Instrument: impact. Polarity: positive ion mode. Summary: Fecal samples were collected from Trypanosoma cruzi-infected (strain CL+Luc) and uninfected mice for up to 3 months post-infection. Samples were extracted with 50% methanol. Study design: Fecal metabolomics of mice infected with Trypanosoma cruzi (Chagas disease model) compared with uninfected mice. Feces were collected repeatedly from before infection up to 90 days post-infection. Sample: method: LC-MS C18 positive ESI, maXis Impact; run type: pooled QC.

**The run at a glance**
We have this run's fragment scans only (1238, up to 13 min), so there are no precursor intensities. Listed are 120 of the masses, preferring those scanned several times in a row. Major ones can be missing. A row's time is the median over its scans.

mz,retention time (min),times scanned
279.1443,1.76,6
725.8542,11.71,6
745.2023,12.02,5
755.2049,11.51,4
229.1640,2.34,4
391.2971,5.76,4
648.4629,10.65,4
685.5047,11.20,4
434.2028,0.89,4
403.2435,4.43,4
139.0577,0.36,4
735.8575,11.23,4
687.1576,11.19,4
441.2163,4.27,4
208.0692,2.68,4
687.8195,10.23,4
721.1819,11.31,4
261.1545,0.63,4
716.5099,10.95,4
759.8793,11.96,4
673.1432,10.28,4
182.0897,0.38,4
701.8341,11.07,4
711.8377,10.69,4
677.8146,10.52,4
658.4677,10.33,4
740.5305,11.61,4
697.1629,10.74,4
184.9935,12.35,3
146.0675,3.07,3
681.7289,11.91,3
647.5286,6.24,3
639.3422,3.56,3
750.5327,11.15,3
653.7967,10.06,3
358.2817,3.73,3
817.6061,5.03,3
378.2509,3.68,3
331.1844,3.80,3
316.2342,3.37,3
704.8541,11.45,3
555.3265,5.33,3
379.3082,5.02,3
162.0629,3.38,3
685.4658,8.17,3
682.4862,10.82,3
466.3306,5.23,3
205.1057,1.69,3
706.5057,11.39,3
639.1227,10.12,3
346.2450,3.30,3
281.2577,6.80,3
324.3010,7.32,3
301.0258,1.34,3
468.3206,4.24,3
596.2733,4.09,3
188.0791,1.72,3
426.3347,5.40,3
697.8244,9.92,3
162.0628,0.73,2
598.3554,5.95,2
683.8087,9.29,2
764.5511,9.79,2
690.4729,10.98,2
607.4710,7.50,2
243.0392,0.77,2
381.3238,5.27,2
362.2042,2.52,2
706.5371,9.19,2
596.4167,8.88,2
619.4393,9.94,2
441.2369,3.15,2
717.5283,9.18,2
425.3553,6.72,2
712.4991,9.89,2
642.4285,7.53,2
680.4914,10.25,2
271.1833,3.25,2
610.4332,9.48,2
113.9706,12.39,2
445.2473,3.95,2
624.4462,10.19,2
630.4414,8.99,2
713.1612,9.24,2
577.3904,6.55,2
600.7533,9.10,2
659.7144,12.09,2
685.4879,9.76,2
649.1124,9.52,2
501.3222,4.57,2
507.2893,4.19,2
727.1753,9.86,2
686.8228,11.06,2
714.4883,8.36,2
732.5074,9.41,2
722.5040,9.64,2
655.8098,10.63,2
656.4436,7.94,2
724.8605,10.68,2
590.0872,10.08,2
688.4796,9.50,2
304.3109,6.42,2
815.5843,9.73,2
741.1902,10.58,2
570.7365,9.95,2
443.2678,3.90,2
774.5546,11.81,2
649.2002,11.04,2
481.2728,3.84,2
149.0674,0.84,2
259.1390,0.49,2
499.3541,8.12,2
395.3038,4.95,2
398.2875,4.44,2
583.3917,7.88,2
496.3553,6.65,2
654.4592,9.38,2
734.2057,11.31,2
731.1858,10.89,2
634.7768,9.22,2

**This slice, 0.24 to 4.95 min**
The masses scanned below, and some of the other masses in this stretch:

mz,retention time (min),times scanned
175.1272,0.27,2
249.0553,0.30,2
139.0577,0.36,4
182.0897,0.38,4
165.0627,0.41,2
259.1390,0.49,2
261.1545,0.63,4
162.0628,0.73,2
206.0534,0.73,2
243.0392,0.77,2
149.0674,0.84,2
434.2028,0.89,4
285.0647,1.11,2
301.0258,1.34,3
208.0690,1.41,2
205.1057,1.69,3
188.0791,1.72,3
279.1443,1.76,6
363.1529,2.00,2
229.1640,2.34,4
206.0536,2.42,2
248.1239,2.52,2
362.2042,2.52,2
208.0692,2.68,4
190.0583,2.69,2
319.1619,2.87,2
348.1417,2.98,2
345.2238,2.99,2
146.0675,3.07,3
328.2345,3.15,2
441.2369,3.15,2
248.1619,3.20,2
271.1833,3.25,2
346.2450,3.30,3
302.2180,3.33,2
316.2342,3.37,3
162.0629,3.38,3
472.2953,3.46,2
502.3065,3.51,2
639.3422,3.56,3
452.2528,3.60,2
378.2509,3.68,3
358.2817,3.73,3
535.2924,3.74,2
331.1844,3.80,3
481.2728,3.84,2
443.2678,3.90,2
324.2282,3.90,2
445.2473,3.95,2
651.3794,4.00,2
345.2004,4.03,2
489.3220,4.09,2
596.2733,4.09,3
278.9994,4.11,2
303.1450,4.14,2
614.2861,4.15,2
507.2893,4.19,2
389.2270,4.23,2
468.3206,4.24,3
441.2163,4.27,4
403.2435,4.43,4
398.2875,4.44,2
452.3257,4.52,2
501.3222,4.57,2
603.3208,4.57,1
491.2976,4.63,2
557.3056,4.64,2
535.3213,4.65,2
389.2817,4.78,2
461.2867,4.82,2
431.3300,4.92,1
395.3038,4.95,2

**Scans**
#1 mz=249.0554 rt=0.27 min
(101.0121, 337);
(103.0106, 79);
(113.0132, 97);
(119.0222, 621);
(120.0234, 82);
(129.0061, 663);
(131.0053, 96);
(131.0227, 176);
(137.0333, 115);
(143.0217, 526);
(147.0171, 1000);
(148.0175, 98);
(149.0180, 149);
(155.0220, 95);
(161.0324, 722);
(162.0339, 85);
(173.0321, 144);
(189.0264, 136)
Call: Ranked ion formulas (unconfirmed): C8H13N2O5S+, score 0.28. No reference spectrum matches.

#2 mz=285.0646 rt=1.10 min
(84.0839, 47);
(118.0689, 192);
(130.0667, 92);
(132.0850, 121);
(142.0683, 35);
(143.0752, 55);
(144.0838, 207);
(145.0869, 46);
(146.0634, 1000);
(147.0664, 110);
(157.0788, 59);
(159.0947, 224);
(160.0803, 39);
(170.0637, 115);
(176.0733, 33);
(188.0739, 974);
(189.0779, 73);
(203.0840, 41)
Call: Tentative composition C11H14N2O5P+. Much of the strong signal is not assigned to this ion.

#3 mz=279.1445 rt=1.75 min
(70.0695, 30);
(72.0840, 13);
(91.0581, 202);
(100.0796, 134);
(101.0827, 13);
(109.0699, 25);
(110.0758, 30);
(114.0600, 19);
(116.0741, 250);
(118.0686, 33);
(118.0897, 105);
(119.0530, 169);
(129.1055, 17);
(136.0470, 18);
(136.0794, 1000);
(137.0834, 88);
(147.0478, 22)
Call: Tentative composition C12H23O7+. The call may need more than this one scan. Much of the strong signal is not assigned to this ion.

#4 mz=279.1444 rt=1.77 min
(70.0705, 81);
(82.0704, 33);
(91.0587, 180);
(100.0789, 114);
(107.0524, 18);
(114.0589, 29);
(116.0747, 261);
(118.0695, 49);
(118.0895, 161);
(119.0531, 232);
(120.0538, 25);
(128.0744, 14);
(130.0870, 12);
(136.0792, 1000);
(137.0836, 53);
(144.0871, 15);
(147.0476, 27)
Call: Tentative composition C12H23O7+. The call may need more than this one scan. Much of the strong signal is not assigned to this ion.

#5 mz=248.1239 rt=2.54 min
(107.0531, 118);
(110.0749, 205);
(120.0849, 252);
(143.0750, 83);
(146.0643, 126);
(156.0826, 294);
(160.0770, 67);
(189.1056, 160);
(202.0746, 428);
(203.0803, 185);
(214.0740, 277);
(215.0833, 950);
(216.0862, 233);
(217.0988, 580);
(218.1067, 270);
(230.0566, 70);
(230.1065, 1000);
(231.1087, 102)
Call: Likely metal adduct ion.

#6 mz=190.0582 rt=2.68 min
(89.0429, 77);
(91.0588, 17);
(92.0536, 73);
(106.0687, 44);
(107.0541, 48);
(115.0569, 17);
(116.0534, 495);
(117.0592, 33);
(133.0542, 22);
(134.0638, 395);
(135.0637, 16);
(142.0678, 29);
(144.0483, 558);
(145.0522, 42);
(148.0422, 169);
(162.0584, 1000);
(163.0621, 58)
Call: Likely aluminium adduct ion: AlC10H11O2+.

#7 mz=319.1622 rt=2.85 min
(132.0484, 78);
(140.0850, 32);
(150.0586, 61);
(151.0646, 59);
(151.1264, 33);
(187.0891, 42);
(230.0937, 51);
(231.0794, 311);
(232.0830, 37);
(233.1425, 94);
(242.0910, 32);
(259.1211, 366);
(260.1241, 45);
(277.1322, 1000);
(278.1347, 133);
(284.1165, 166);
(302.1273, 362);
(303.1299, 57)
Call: Likely metal adduct ion.

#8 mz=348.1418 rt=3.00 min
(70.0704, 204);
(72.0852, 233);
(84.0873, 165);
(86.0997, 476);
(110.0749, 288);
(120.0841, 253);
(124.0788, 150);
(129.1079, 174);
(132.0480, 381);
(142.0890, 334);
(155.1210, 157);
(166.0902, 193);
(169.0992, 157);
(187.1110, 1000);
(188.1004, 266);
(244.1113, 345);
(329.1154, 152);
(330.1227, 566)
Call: Likely calcium adduct ion: CaC13H28N2O4S+.

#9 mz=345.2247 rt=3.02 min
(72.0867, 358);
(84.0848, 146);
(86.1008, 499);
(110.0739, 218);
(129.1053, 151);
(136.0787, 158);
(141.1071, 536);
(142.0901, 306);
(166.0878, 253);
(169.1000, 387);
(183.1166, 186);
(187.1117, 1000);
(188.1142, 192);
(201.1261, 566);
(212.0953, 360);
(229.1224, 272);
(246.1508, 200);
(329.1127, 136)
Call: Formula: undetermined. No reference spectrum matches.

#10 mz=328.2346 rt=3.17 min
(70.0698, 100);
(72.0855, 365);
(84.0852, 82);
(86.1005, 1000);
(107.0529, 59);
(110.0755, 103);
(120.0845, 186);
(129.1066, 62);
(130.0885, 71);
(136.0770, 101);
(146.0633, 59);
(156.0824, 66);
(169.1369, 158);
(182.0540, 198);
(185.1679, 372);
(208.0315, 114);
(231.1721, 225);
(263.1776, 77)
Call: Formula: undetermined. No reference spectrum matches.

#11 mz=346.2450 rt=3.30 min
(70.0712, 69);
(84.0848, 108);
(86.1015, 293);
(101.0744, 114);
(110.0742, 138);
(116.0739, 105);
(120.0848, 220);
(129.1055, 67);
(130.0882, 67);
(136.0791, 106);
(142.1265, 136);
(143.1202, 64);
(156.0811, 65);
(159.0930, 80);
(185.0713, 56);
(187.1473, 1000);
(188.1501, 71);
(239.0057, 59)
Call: Formula: undetermined. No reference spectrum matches.

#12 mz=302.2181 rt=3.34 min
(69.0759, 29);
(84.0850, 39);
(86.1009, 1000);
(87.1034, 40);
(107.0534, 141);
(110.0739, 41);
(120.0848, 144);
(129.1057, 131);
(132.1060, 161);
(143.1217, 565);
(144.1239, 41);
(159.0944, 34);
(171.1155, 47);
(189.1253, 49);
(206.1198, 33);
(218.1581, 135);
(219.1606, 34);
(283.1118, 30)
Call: Tentative composition C13H28N5O3+. The call may need more than this one scan. Much of the strong signal is not assigned to this ion.

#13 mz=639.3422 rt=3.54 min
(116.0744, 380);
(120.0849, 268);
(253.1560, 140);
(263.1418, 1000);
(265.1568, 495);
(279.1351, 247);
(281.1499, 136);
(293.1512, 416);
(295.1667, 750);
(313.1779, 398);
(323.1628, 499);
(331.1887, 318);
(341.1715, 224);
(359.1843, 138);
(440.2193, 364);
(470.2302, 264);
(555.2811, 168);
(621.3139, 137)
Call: Ranked ion formulas (unconfirmed): C34H47N4O8+, score 0.19. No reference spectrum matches.

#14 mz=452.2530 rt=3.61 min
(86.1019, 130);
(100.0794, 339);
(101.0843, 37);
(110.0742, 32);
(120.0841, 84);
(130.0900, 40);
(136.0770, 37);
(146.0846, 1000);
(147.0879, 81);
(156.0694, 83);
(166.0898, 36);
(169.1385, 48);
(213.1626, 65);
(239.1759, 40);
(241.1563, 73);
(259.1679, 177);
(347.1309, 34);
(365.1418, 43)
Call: Tentative composition C20H38NO10+. The call may need more than this one scan. Much of the strong signal is not assigned to this ion.

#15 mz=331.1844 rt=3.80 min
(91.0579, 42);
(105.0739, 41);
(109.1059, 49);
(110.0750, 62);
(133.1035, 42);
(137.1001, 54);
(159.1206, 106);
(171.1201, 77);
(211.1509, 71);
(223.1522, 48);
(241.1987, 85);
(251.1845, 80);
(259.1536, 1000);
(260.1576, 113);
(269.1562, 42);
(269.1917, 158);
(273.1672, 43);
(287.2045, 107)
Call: Ranked ion formulas (unconfirmed): C19H27N2OS+, score 0.11. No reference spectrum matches.

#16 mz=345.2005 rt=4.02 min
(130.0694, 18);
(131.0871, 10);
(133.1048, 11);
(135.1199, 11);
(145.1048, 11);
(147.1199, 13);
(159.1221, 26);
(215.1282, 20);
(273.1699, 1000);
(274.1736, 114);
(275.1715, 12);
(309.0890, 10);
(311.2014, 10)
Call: Ranked ion formulas (unconfirmed): C20H29N2OS+, score 0.33. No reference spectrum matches.

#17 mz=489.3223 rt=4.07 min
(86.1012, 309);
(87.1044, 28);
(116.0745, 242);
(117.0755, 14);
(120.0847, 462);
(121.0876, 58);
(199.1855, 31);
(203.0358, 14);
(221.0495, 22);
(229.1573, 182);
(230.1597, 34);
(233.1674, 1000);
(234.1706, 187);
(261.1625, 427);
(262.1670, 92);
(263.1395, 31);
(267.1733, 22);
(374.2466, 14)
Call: Tentative composition C29H45O6+. The call may need more than this one scan. Much of the strong signal is not assigned to this ion.

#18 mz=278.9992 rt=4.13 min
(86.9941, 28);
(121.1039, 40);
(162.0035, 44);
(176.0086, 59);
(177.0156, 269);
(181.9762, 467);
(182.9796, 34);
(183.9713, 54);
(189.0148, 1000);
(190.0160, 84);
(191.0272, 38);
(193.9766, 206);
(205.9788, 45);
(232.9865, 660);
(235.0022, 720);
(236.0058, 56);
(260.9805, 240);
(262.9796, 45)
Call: Ranked ion formulas (unconfirmed): C10H9FKN2O2S+, score 0.49. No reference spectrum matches.

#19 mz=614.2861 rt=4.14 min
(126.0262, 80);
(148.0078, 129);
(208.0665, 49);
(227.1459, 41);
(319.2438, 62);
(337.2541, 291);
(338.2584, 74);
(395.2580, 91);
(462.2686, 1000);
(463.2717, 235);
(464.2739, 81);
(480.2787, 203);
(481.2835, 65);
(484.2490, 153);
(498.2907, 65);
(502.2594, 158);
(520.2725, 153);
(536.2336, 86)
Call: [M+NH4]+ of C26H45NO10S2; a weak lead is 3-Sulfocholyltaurine, CC(CCC(=O)NCCS(=O)(=O)O)C1CCC2C3C(O)CC4CC(OS(=O)(=O)O)CCC4(C)C3CC(O)C12C or something close to it. The selected precursor is its M+1 isotope peak.

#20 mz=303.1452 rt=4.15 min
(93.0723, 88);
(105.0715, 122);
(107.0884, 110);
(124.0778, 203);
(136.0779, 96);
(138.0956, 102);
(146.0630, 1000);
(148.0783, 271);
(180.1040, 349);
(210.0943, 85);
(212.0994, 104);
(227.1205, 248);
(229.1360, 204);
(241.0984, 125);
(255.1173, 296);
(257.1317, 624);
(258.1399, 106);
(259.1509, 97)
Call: Formula: undetermined. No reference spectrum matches.

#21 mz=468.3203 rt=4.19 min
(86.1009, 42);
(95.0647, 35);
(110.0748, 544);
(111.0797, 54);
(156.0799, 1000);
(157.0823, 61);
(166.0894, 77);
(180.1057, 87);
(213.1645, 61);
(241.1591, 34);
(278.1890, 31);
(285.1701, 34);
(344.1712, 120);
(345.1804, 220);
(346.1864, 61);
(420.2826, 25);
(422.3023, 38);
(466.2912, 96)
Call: Tentative composition C28H42N3O3+. This scan alone may not settle the call.
Structure candidates for C28H41N3O3 [M+H]+, most likely first:
  0.15 CCC=CCC=CCC=CCC=CCC=CCCCCCC(=O)NC(Cc1ncc[nH]1)C(=O)O
  0.85 not listed
Fragment ions:
  213.1645 C16H21+

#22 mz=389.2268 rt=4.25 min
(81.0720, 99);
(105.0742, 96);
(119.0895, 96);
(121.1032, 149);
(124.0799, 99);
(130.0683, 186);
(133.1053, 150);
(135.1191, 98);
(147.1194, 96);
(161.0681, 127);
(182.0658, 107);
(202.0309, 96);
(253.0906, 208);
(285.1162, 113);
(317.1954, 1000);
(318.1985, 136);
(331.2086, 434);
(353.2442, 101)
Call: Formula: undetermined. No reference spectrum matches.

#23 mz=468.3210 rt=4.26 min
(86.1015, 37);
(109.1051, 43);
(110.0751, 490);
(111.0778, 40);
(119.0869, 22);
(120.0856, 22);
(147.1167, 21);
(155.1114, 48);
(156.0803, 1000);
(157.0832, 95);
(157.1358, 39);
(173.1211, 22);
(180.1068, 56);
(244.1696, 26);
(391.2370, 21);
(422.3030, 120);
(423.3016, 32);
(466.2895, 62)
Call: [M+H]+ of C28H41N3O3; a weak lead is CCC=CCC=CCC=CCC=CCC=CCCCCCC(=O)NC(Cc1ncc[nH]1)C(=O)O or something close to it. This scan alone may not settle the call.
Structure candidates for C28H41N3O3 [M+H]+, most likely first:
  0.15 CCC=CCC=CCC=CCC=CCC=CCCCCCC(=O)NC(Cc1ncc[nH]1)C(=O)O
  0.85 not listed
Fragment ions:
  156.0803 C11H10N+

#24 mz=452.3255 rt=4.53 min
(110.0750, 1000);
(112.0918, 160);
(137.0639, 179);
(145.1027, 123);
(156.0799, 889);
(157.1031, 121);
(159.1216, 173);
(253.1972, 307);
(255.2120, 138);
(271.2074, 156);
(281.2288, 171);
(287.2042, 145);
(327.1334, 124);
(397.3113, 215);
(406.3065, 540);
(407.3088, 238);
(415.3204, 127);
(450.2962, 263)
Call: Formula: undetermined. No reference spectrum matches.

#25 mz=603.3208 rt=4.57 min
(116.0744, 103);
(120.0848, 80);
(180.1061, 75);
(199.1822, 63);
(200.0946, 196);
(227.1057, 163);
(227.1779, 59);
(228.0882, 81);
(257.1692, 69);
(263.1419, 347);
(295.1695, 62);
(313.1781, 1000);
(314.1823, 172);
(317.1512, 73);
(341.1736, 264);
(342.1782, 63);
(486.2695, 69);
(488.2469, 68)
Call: C34H43N4O6+; most likely C34H42N4O6 as [M+H]+. No structure assigned. This scan alone may not settle the call.
Fragment ions:
  199.1822 C11H23N2O+
  200.0946 C9H14NO4+
  227.1057 C10H15N2O4+
  227.1779 C12H23N2O2+
  228.0882 C10H14NO5+
  263.1419 C14H19N2O3+
  313.1781 C15H25N2O5+
  317.1512 C17H21N2O4+
  486.2695 C31H36NO4+ (C3H7N3O2 lost)
  488.2469 C30H34NO5+ (C4H9N3O lost)

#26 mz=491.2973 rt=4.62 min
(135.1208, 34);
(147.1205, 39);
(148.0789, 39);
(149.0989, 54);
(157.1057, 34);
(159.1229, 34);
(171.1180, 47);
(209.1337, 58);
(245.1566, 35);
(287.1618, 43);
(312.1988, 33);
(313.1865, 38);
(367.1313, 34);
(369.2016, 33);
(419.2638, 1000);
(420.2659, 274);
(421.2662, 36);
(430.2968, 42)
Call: Ranked ion formulas (unconfirmed): C27H43N2O4S+, score 0.11. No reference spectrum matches.

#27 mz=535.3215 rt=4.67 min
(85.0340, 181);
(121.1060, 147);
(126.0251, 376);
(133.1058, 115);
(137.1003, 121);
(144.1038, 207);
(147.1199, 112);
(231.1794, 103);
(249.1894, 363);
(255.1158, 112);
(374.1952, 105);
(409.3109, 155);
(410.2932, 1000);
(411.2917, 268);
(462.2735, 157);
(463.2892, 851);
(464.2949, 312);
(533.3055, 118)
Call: Ranked ion formulas (unconfirmed): C29H47N2O5S+, score 0.08. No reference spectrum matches.

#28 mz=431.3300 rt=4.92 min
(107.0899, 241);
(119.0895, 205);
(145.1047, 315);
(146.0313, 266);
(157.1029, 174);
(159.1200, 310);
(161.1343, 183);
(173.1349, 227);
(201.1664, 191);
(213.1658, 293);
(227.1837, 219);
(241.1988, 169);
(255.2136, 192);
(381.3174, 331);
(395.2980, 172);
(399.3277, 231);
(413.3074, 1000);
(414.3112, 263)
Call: Formula: undetermined. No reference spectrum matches.

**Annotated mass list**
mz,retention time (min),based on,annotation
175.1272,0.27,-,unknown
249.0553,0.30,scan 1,unknown
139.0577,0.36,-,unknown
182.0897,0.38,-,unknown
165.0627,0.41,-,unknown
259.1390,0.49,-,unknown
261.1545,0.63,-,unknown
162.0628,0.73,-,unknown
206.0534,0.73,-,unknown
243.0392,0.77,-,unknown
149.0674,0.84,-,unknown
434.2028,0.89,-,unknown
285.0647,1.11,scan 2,tentatively C11H14N2O5P+ (the spectrum may be mixed)
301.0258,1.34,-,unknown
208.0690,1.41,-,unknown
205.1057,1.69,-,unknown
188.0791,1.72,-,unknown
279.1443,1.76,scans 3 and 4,tentatively C12H23O7+ (the spectrum may be mixed)
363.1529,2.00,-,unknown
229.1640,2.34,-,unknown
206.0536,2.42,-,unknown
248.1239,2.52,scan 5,probably a metal adduct ion
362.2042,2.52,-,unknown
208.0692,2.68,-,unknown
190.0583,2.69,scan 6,probably an aluminium adduct ion
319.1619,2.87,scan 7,probably a metal adduct ion
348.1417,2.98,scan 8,probably a calcium adduct ion
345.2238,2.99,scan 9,unknown
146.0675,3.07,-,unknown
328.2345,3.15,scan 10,unknown
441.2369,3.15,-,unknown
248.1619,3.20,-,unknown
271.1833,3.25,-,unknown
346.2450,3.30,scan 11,unknown
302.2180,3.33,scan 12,tentatively C13H28N5O3+ (the spectrum may be mixed)
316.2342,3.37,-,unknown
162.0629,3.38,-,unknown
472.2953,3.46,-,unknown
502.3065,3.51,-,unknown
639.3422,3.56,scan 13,unknown
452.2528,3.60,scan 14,tentatively C20H38NO10+ (the spectrum may be mixed)
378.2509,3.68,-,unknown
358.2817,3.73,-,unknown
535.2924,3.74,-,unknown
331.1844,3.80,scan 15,unknown
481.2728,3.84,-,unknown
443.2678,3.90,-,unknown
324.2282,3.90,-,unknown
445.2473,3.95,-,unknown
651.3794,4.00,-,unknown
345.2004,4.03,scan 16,unknown
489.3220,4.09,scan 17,tentatively C29H45O6+ (the spectrum may be mixed)
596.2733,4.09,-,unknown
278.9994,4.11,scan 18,unknown
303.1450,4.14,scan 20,unknown
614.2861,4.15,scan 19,perhaps an isotope peak of C26H49N2O10S2+
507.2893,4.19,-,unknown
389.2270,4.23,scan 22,unknown
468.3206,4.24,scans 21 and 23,"tentatively CCC=CCC=CCC=CCC=CCC=CCCCCCC(=O)NC(Cc1ncc[nH]1)C(=O)O or an isomer, C28H41N3O3 [M+H]+"
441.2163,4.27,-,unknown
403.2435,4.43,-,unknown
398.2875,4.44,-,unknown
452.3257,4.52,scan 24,unknown
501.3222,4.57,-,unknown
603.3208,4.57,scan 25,probably C34H42N4O6 [M+H]+
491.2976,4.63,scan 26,unknown
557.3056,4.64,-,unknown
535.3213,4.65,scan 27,unknown
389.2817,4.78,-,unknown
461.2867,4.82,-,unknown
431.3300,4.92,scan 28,unknown
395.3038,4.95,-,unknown